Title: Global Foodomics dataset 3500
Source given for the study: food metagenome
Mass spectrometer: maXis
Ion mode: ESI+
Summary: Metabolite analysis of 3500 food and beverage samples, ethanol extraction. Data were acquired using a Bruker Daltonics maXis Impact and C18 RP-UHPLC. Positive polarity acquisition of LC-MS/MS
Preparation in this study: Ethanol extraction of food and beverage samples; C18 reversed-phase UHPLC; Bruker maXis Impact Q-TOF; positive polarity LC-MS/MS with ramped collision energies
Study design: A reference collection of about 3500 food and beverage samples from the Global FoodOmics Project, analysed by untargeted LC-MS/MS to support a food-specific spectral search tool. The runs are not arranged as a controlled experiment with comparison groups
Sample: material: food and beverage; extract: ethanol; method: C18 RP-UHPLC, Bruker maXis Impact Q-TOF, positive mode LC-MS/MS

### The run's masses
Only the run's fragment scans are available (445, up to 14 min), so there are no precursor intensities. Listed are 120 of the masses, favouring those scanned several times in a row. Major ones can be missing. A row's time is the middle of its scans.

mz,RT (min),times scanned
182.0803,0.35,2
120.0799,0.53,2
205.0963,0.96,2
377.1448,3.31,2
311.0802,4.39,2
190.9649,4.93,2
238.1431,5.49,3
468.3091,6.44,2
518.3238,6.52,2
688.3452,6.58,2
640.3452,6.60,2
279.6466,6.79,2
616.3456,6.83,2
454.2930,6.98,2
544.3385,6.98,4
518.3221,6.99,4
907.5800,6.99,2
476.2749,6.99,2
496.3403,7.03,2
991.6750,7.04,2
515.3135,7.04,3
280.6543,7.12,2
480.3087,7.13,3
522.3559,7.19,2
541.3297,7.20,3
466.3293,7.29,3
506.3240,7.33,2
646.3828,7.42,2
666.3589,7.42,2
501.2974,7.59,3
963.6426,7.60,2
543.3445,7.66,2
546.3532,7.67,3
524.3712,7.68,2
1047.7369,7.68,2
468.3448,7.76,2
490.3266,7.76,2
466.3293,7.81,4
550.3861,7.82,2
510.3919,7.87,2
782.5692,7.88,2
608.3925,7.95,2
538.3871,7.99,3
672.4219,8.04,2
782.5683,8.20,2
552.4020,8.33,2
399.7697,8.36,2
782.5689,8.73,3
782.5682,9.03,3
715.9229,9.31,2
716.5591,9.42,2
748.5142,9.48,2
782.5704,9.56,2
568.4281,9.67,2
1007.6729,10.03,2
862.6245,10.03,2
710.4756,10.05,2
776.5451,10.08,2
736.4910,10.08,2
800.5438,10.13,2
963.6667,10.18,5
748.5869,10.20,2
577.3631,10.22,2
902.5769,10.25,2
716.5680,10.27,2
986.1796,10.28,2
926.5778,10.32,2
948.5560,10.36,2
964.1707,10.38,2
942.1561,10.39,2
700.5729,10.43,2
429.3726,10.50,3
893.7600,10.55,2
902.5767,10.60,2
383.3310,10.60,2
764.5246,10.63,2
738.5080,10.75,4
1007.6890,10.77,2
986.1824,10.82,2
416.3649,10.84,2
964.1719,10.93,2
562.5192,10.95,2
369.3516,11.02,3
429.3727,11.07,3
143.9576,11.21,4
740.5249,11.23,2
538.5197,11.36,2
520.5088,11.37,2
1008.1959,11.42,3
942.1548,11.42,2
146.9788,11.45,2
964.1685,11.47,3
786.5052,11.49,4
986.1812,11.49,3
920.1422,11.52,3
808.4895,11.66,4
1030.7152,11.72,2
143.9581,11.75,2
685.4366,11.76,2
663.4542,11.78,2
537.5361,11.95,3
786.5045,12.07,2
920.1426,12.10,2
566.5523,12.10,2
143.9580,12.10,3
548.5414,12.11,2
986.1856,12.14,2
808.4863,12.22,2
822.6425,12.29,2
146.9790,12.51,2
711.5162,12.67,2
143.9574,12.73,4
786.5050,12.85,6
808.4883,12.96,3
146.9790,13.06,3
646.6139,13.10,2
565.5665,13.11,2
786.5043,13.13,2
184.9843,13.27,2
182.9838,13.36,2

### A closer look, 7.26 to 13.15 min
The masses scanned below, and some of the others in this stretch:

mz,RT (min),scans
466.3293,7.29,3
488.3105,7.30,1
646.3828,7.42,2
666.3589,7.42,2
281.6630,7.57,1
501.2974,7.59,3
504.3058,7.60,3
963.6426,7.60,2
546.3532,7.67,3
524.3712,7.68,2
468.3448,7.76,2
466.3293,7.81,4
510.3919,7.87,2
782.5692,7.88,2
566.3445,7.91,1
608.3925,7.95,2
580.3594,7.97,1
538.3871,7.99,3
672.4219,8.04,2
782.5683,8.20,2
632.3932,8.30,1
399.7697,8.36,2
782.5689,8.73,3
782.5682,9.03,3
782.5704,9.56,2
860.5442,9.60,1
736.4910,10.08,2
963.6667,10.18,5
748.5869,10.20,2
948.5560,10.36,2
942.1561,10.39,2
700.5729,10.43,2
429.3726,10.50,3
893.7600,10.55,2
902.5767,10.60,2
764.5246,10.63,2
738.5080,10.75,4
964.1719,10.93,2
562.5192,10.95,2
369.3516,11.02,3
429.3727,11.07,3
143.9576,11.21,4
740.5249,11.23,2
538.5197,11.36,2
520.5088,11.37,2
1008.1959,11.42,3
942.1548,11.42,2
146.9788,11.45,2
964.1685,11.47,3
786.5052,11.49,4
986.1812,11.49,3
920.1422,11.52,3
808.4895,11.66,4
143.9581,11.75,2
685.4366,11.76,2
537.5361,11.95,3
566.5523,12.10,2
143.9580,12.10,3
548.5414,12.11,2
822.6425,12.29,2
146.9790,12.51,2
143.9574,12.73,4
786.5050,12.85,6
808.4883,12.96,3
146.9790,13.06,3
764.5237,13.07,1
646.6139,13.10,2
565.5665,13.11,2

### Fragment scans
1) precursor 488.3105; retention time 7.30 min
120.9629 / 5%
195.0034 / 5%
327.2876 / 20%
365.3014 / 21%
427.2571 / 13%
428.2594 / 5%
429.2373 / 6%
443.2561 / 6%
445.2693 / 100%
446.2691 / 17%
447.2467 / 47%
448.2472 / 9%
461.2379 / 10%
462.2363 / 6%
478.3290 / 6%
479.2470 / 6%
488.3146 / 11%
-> The ion is C23H48NNaO6P+. This ion alone may not settle the call.

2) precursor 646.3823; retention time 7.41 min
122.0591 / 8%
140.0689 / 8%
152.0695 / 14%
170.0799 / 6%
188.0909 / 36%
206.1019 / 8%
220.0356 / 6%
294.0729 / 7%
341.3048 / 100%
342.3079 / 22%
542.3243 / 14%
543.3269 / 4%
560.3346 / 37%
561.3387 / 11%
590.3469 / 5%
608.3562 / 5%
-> Low-mass fragments fit 170.0799 C8H12NO3+, 152.0695 C8H10NO2+, 122.0591 C7H8NO+.

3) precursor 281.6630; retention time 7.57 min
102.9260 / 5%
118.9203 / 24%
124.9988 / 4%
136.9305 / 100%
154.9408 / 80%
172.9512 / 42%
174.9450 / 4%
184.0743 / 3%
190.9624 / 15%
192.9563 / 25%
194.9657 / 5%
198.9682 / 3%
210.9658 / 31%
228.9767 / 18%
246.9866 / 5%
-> Reads as inorganic or metal-containing ion.

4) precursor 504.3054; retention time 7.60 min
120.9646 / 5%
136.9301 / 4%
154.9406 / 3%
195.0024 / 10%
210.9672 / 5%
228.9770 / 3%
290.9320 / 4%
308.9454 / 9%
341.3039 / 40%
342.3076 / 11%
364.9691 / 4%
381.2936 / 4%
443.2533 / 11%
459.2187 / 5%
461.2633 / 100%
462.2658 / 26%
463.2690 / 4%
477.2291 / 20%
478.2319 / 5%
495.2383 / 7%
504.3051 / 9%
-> The ion is C23H48NNaO7P+. This scan alone may not settle the call.

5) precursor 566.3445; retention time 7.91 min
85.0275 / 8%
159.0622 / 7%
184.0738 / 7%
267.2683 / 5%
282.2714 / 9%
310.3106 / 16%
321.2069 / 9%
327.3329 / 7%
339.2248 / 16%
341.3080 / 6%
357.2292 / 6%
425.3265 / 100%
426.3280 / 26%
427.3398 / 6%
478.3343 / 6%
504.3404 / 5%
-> The ion is C27H53NO9P+. This scan alone may not settle the call.

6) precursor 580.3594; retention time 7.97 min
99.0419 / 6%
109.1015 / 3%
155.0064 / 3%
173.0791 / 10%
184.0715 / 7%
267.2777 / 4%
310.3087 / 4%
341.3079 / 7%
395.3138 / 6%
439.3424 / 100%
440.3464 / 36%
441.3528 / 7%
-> The ion is C28H55NO9P+. This scan alone may not settle the call.

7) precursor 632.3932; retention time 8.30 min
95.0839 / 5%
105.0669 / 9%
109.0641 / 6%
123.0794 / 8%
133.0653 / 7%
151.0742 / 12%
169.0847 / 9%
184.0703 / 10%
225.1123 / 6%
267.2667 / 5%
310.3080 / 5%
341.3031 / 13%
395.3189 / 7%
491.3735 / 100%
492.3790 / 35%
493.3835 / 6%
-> Low-mass fragments fit 123.0794 C8H11O+, 109.0641 C7H9O+.

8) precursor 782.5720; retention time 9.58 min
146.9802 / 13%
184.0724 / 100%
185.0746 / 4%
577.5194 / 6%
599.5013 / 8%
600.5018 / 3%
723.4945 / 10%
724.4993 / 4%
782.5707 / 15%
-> The ion is C42H82NNaO8P+. Likely class: Glycerophospholipids.
Peak formulas, by exact mass:
- m/z 782.5707 C42H82NNaO8P+ precursor
- m/z 599.5013 C39H67O4+
- m/z 146.9802 C2H5NaO4P+

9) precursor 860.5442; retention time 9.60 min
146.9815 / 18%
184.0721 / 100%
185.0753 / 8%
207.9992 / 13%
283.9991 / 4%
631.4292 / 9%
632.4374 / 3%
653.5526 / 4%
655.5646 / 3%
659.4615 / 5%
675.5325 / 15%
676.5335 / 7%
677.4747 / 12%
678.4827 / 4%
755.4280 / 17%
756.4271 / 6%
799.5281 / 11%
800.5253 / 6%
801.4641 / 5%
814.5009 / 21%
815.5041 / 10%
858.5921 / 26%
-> C48H79NO10P+; most likely C48H78NO10P as [M+H]+. No structure assigned. Likely class: Glycerophospholipids.
Peak formulas, by exact mass:
- m/z 801.4641 C45H70O10P+ (loss of C3H9N)
- m/z 677.4747 C43H65O6+
- m/z 207.9992 C5H7NO6P+
- m/z 184.0721 C5H15NO4P+

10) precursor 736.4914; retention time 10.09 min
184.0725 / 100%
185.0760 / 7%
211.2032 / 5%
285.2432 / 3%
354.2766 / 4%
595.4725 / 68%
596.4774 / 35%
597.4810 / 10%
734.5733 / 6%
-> The ion is C41H71NO8P+. Likely class: Glycerophospholipids.
Peak formulas, by exact mass:
- m/z 596.4774 C35H67NO4P+
- m/z 354.2766 C24H36NO+
- m/z 211.2032 C14H27O+
- m/z 184.0725 C5H15NO4P+

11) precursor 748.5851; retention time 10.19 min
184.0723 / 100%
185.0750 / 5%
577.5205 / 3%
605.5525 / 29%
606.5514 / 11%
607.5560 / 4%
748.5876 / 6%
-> Lipid: PC 33:0 (C41H82NO8P, [M+H]+). Only the total of carbons and double bonds is known.
Peak formulas, by exact mass:
- m/z 748.5876 C41H83NO8P+ precursor
- m/z 606.5514 C35H77NO4P+
- m/z 184.0723 C5H15NO4P+

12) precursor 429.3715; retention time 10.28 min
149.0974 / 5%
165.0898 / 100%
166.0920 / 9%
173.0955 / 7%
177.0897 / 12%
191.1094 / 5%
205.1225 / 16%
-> The ion is C29H49O2+. Likely class: Prenol lipids.
Peak formulas, by exact mass:
- m/z 177.0897 C11H13O2+
- m/z 173.0955 C12H13O+
- m/z 165.0898 C10H13O2+
Possible structures for C29H48O2 [M+H]+ (probability):
- Cc1c(C)c2c(c(C)c1O)CCC(C)(C=CCC(C)CCCC(C)CCCC(C)C)O2, p=0.26
- something else, p=0.74

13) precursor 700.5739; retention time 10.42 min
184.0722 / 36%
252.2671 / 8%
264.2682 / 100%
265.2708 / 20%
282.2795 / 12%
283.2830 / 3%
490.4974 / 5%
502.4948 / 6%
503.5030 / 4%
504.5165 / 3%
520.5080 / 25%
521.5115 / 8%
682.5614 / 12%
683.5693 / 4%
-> The fragments point to hexosylceramide: HexCer 18:1;O2/16:0, C40H77NO8, [M+H]+.
Peak formulas, by exact mass:
- m/z 502.4948 C34H64NO+
- m/z 252.2671 C17H34N+

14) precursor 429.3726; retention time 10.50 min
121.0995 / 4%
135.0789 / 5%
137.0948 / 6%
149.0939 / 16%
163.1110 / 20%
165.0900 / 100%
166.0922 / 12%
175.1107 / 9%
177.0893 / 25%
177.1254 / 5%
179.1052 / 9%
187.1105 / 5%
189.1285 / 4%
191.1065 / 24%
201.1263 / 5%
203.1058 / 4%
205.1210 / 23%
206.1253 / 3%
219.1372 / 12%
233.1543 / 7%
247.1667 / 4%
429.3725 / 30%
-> The ion is C29H49O2+. Likely class: Prenol lipids.
Peak formulas, by exact mass:
- m/z 429.3725 C29H49O2+ precursor
- m/z 219.1372 C14H19O2+
- m/z 205.1210 C13H17O2+
- m/z 203.1058 C13H15O2+
- m/z 201.1263 C14H17O+
- m/z 187.1105 C13H15O+
- m/z 179.1052 C11H15O2+
- m/z 177.1254 C12H17O+
- m/z 177.0893 C11H13O2+
- m/z 175.1107 C12H15O+
- m/z 165.0900 C10H13O2+
- m/z 163.1110 C11H15O+
- m/z 137.0948 C9H13O+
- m/z 135.0789 C9H11O+

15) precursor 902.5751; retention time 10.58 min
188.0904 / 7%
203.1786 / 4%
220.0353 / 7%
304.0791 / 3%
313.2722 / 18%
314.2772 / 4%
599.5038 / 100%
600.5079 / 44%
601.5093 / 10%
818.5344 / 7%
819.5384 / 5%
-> C47H85NO13P+; most likely C47H84NO13P as [M+H]+. No structure assigned.

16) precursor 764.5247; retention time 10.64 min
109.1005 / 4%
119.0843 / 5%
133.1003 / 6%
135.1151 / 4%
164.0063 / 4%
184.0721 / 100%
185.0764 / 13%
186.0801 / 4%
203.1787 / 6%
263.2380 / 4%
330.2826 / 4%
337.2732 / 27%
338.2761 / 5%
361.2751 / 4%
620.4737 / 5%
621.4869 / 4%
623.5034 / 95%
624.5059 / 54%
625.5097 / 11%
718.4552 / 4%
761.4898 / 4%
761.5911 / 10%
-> The ion is C43H75NO8P+.
Peak formulas, by exact mass:
- m/z 624.5059 C37H71NO4P+
- m/z 620.4737 C37H67NO4P+
- m/z 203.1787 C15H23+
- m/z 184.0721 C5H15NO4P+
- m/z 135.1151 C10H15+
- m/z 133.1003 C10H13+
- m/z 119.0843 C9H11+
- m/z 109.1005 C8H13+

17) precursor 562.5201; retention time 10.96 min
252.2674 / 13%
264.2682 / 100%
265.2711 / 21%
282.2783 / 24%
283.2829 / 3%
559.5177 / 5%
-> [M+H]+ of Cer 18:1;O2/18:2, C36H67NO3 (rule-based lipid annotation). Double-bond positions are not determined.
Peak formulas, by exact mass:
- m/z 282.2783 C18H36NO+
- m/z 252.2674 C17H34N+

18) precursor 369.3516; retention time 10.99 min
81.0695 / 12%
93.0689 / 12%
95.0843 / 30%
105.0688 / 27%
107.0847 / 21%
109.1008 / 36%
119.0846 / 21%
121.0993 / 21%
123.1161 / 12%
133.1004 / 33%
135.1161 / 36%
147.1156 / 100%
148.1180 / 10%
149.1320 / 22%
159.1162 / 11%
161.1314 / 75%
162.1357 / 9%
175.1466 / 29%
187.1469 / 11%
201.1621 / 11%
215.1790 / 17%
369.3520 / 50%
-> The ion is C27H45+. Likely class: Steroids and steroid derivatives.
Peak formulas, by exact mass:
- m/z 369.3520 C27H45+ precursor
- m/z 201.1621 C15H21+
- m/z 187.1469 C14H19+
- m/z 175.1466 C13H19+
- m/z 161.1314 C12H17+
- m/z 159.1162 C12H15+
- m/z 149.1320 C11H17+
- m/z 147.1156 C11H15+
- m/z 135.1161 C10H15+
- m/z 133.1004 C10H13+
- m/z 123.1161 C9H15+
- m/z 121.0993 C9H13+
- m/z 119.0846 C9H11+
- m/z 109.1008 C8H13+
- m/z 107.0847 C8H11+
- m/z 105.0688 C8H9+
- m/z 95.0843 C7H11+
- m/z 93.0689 C7H9+
- m/z 81.0695 C6H9+

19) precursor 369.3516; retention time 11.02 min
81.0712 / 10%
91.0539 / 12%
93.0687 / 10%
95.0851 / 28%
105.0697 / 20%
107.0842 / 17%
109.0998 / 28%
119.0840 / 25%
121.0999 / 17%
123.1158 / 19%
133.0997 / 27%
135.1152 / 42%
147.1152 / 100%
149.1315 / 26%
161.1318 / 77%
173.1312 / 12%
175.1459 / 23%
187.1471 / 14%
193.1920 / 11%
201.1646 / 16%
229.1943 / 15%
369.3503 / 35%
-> The ion is C27H45+. Likely class: Steroids and steroid derivatives.
Peak formulas, by exact mass:
- m/z 369.3503 C27H45+ precursor
- m/z 229.1943 C17H25+
- m/z 187.1471 C14H19+
- m/z 175.1459 C13H19+
- m/z 173.1312 C13H17+
- m/z 161.1318 C12H17+
- m/z 149.1315 C11H17+
- m/z 147.1152 C11H15+
- m/z 135.1152 C10H15+
- m/z 133.0997 C10H13+
- m/z 123.1158 C9H15+
- m/z 121.0999 C9H13+
- m/z 119.0840 C9H11+
- m/z 109.0998 C8H13+
- m/z 107.0842 C8H11+
- m/z 105.0697 C8H9+
- m/z 95.0851 C7H11+
- m/z 93.0687 C7H9+
- m/z 91.0539 C7H7+

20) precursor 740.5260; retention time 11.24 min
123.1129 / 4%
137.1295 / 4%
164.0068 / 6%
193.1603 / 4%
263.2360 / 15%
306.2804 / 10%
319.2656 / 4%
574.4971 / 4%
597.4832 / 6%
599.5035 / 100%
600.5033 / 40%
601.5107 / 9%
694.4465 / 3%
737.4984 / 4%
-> Lipid: PE 36:4 (C41H74NO8P, [M+H]+).
Peak formulas, by exact mass:
- m/z 263.2360 C18H31O+

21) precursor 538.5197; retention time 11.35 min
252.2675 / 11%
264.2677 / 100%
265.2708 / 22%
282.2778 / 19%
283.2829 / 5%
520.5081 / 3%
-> Level 3: Cer 18:1;O2/16:0 | C34H67NO3 | [M+H]+. Double-bond positions are not determined.
Peak formulas, by exact mass:
- m/z 282.2778 C18H36NO+
- m/z 264.2677 C18H34N+
- m/z 252.2675 C17H34N+

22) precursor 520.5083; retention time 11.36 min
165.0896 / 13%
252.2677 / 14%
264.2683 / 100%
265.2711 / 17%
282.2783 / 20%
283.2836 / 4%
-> Comes out with scan 21, and together they fit one molecule, C34H67NO3, as [M+H]+ there and [M+H-H2O]+ here. ceramide; Cer 18:1;O2/16:0; C34H67NO3; [M+H-H2O]+.
Peak formulas, by exact mass:
- m/z 282.2783 C18H36NO+
- m/z 252.2677 C17H34N+
- m/z 165.0896 C10H13O2+

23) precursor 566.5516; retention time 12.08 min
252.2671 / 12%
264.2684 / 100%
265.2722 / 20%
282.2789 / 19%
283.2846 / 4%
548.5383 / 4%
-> Cer 18:1;O2/18:0, C36H71NO3, [M+H]+; ceramide by its class-specific fragments. Double-bond positions are not determined.
Peak formulas, by exact mass:
- m/z 252.2671 C17H34N+

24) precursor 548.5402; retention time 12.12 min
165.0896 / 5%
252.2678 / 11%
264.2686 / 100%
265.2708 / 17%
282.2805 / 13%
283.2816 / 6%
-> Appears at about the same time as scan 23, and together they fit one molecule, C36H71NO3, as [M+H]+ there and [M+H-H2O]+ here. The fragments point to ceramide: Cer 18:1;O2/18:0, C36H71NO3, [M+H-H2O]+.
Peak formulas, by exact mass:
- m/z 252.2678 C17H34N+
- m/z 165.0896 C10H13O2+

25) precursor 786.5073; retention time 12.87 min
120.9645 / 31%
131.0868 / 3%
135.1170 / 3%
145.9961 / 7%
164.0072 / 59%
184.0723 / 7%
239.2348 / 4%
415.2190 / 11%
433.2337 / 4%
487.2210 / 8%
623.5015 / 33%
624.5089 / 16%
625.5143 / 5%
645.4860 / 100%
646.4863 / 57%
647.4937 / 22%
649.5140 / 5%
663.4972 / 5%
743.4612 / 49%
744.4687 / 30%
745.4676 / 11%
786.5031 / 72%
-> The ion is C43H74NNaO8P+. Likely class: Glycerophospholipids.
Peak formulas, by exact mass:
- m/z 786.5031 C43H74NNaO8P+ precursor
- m/z 649.5140 C41H70NaO4+
- m/z 645.4860 C39H68NO4P+•
- m/z 623.5015 C41H67O4+
- m/z 415.2190 C19H37NaO6P+
- m/z 239.2348 C16H31O+
- m/z 164.0072 C2H8NNaO4P+
- m/z 145.9961 C2H6NNaO3P+

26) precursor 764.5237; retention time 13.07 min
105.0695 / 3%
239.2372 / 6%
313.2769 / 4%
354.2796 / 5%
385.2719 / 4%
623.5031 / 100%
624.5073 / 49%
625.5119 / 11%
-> Lipid: PE 38:6 (C43H74NO8P, [M+H]+).
Peak formulas, by exact mass:
- m/z 385.2719 C25H37O3+

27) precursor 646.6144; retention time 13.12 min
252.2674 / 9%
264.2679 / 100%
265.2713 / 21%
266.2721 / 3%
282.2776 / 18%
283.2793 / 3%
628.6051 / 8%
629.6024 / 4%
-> Cer 18:1;O2/24:2, C42H79NO3, [M+H]+; ceramide by its class-specific fragments.
Peak formulas, by exact mass:
- m/z 282.2776 C18H36NO+
- m/z 264.2679 C18H34N+
- m/z 252.2674 C17H34N+

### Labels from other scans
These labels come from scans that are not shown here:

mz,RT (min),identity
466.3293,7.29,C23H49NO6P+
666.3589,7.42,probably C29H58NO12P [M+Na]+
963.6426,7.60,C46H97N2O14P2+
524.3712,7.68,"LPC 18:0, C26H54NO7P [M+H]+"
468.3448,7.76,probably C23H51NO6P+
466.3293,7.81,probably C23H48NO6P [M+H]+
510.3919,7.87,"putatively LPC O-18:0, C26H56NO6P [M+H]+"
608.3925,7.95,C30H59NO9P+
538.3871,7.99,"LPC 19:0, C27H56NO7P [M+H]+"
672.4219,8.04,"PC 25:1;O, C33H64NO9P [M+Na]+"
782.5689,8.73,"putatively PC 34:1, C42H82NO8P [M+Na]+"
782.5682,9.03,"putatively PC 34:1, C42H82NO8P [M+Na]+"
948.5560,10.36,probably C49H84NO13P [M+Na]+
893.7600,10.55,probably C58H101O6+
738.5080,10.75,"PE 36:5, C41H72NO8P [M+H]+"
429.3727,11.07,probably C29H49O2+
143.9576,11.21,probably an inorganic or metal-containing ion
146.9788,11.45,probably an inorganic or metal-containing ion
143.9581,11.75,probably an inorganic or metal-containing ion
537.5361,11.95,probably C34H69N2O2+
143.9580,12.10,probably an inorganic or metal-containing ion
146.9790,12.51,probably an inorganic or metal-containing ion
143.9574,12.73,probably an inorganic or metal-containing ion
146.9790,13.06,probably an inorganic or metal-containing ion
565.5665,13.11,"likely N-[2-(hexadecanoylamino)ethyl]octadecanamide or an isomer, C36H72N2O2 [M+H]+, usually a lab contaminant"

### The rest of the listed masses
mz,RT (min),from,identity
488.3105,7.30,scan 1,probably C23H48NNaO6P+
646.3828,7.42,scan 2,no label
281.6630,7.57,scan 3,probably an inorganic or metal-containing ion
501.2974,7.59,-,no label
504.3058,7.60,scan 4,probably C23H48NNaO7P+
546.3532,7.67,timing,probably [M+Na]+ of the molecule that gives 524.3712 (LPC 18:0)
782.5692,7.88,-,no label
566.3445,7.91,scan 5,probably C27H53NO9P+
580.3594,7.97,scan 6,probably C28H55NO9P+
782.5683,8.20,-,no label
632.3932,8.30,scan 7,no label
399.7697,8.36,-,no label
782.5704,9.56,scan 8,C42H82NNaO8P+
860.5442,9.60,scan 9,probably C48H78NO10P [M+H]+
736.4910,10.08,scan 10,C41H71NO8P+
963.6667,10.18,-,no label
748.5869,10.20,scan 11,"PC 33:0, C41H82NO8P [M+H]+"
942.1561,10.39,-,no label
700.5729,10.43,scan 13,"HexCer 18:1;O2/16:0, C40H77NO8 [M+H]+"
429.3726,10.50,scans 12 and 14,C29H49O2+
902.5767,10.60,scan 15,probably C47H84NO13P [M+H]+
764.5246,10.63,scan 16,C43H75NO8P+
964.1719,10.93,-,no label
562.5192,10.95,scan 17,"Cer 18:1;O2/18:2, C36H67NO3 [M+H]+"
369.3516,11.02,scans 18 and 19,C27H45+
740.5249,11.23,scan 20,"PE 36:4, C41H74NO8P [M+H]+"
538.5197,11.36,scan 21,"Cer 18:1;O2/16:0, C34H67NO3 [M+H]+"
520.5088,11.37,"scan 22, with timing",probably [M+H-H2O]+ of the molecule that gives 538.5197 (Cer 18:1;O2/16:0)
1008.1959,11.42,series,"likely a PEG-type polymer or detergent, one of a series 44.026 Da apart in neutral mass"
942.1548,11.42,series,"likely a PEG-type polymer or detergent, one of a series 44.026 Da apart in neutral mass"
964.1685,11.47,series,"likely a PEG-type polymer or detergent, one of a series 44.026 Da apart in neutral mass"
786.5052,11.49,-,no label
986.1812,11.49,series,"likely a PEG-type polymer or detergent, one of a series 44.026 Da apart in neutral mass"
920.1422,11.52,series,"likely a PEG-type polymer or detergent, one of a series 44.026 Da apart in neutral mass"
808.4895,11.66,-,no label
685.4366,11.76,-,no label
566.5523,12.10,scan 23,"Cer 18:1;O2/18:0, C36H71NO3 [M+H]+"
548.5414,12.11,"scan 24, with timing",probably [M+H-H2O]+ of the molecule that gives 566.5523 (Cer 18:1;O2/18:0)
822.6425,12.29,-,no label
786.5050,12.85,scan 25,C43H74NNaO8P+
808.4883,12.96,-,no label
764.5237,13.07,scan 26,"PE 38:6, C43H74NO8P [M+H]+"
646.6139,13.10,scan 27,"Cer 18:1;O2/24:2, C42H79NO3 [M+H]+"

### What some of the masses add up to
- At 7.68 min, 2 masses probably come from one molecule, LPC 18:0 (C26H54NO7P): 524.3712 [M+H]+ and 546.3532 [M+Na]+.
- At 11.36 min, 2 masses probably come from one molecule, Cer 18:1;O2/16:0 (C34H67NO3): 538.5197 [M+H]+ and 520.5088 [M+H-H2O]+.
- At 12.10 min, 2 masses probably come from one molecule, Cer 18:1;O2/18:0 (C36H71NO3): 566.5523 [M+H]+ and 548.5414 [M+H-H2O]+.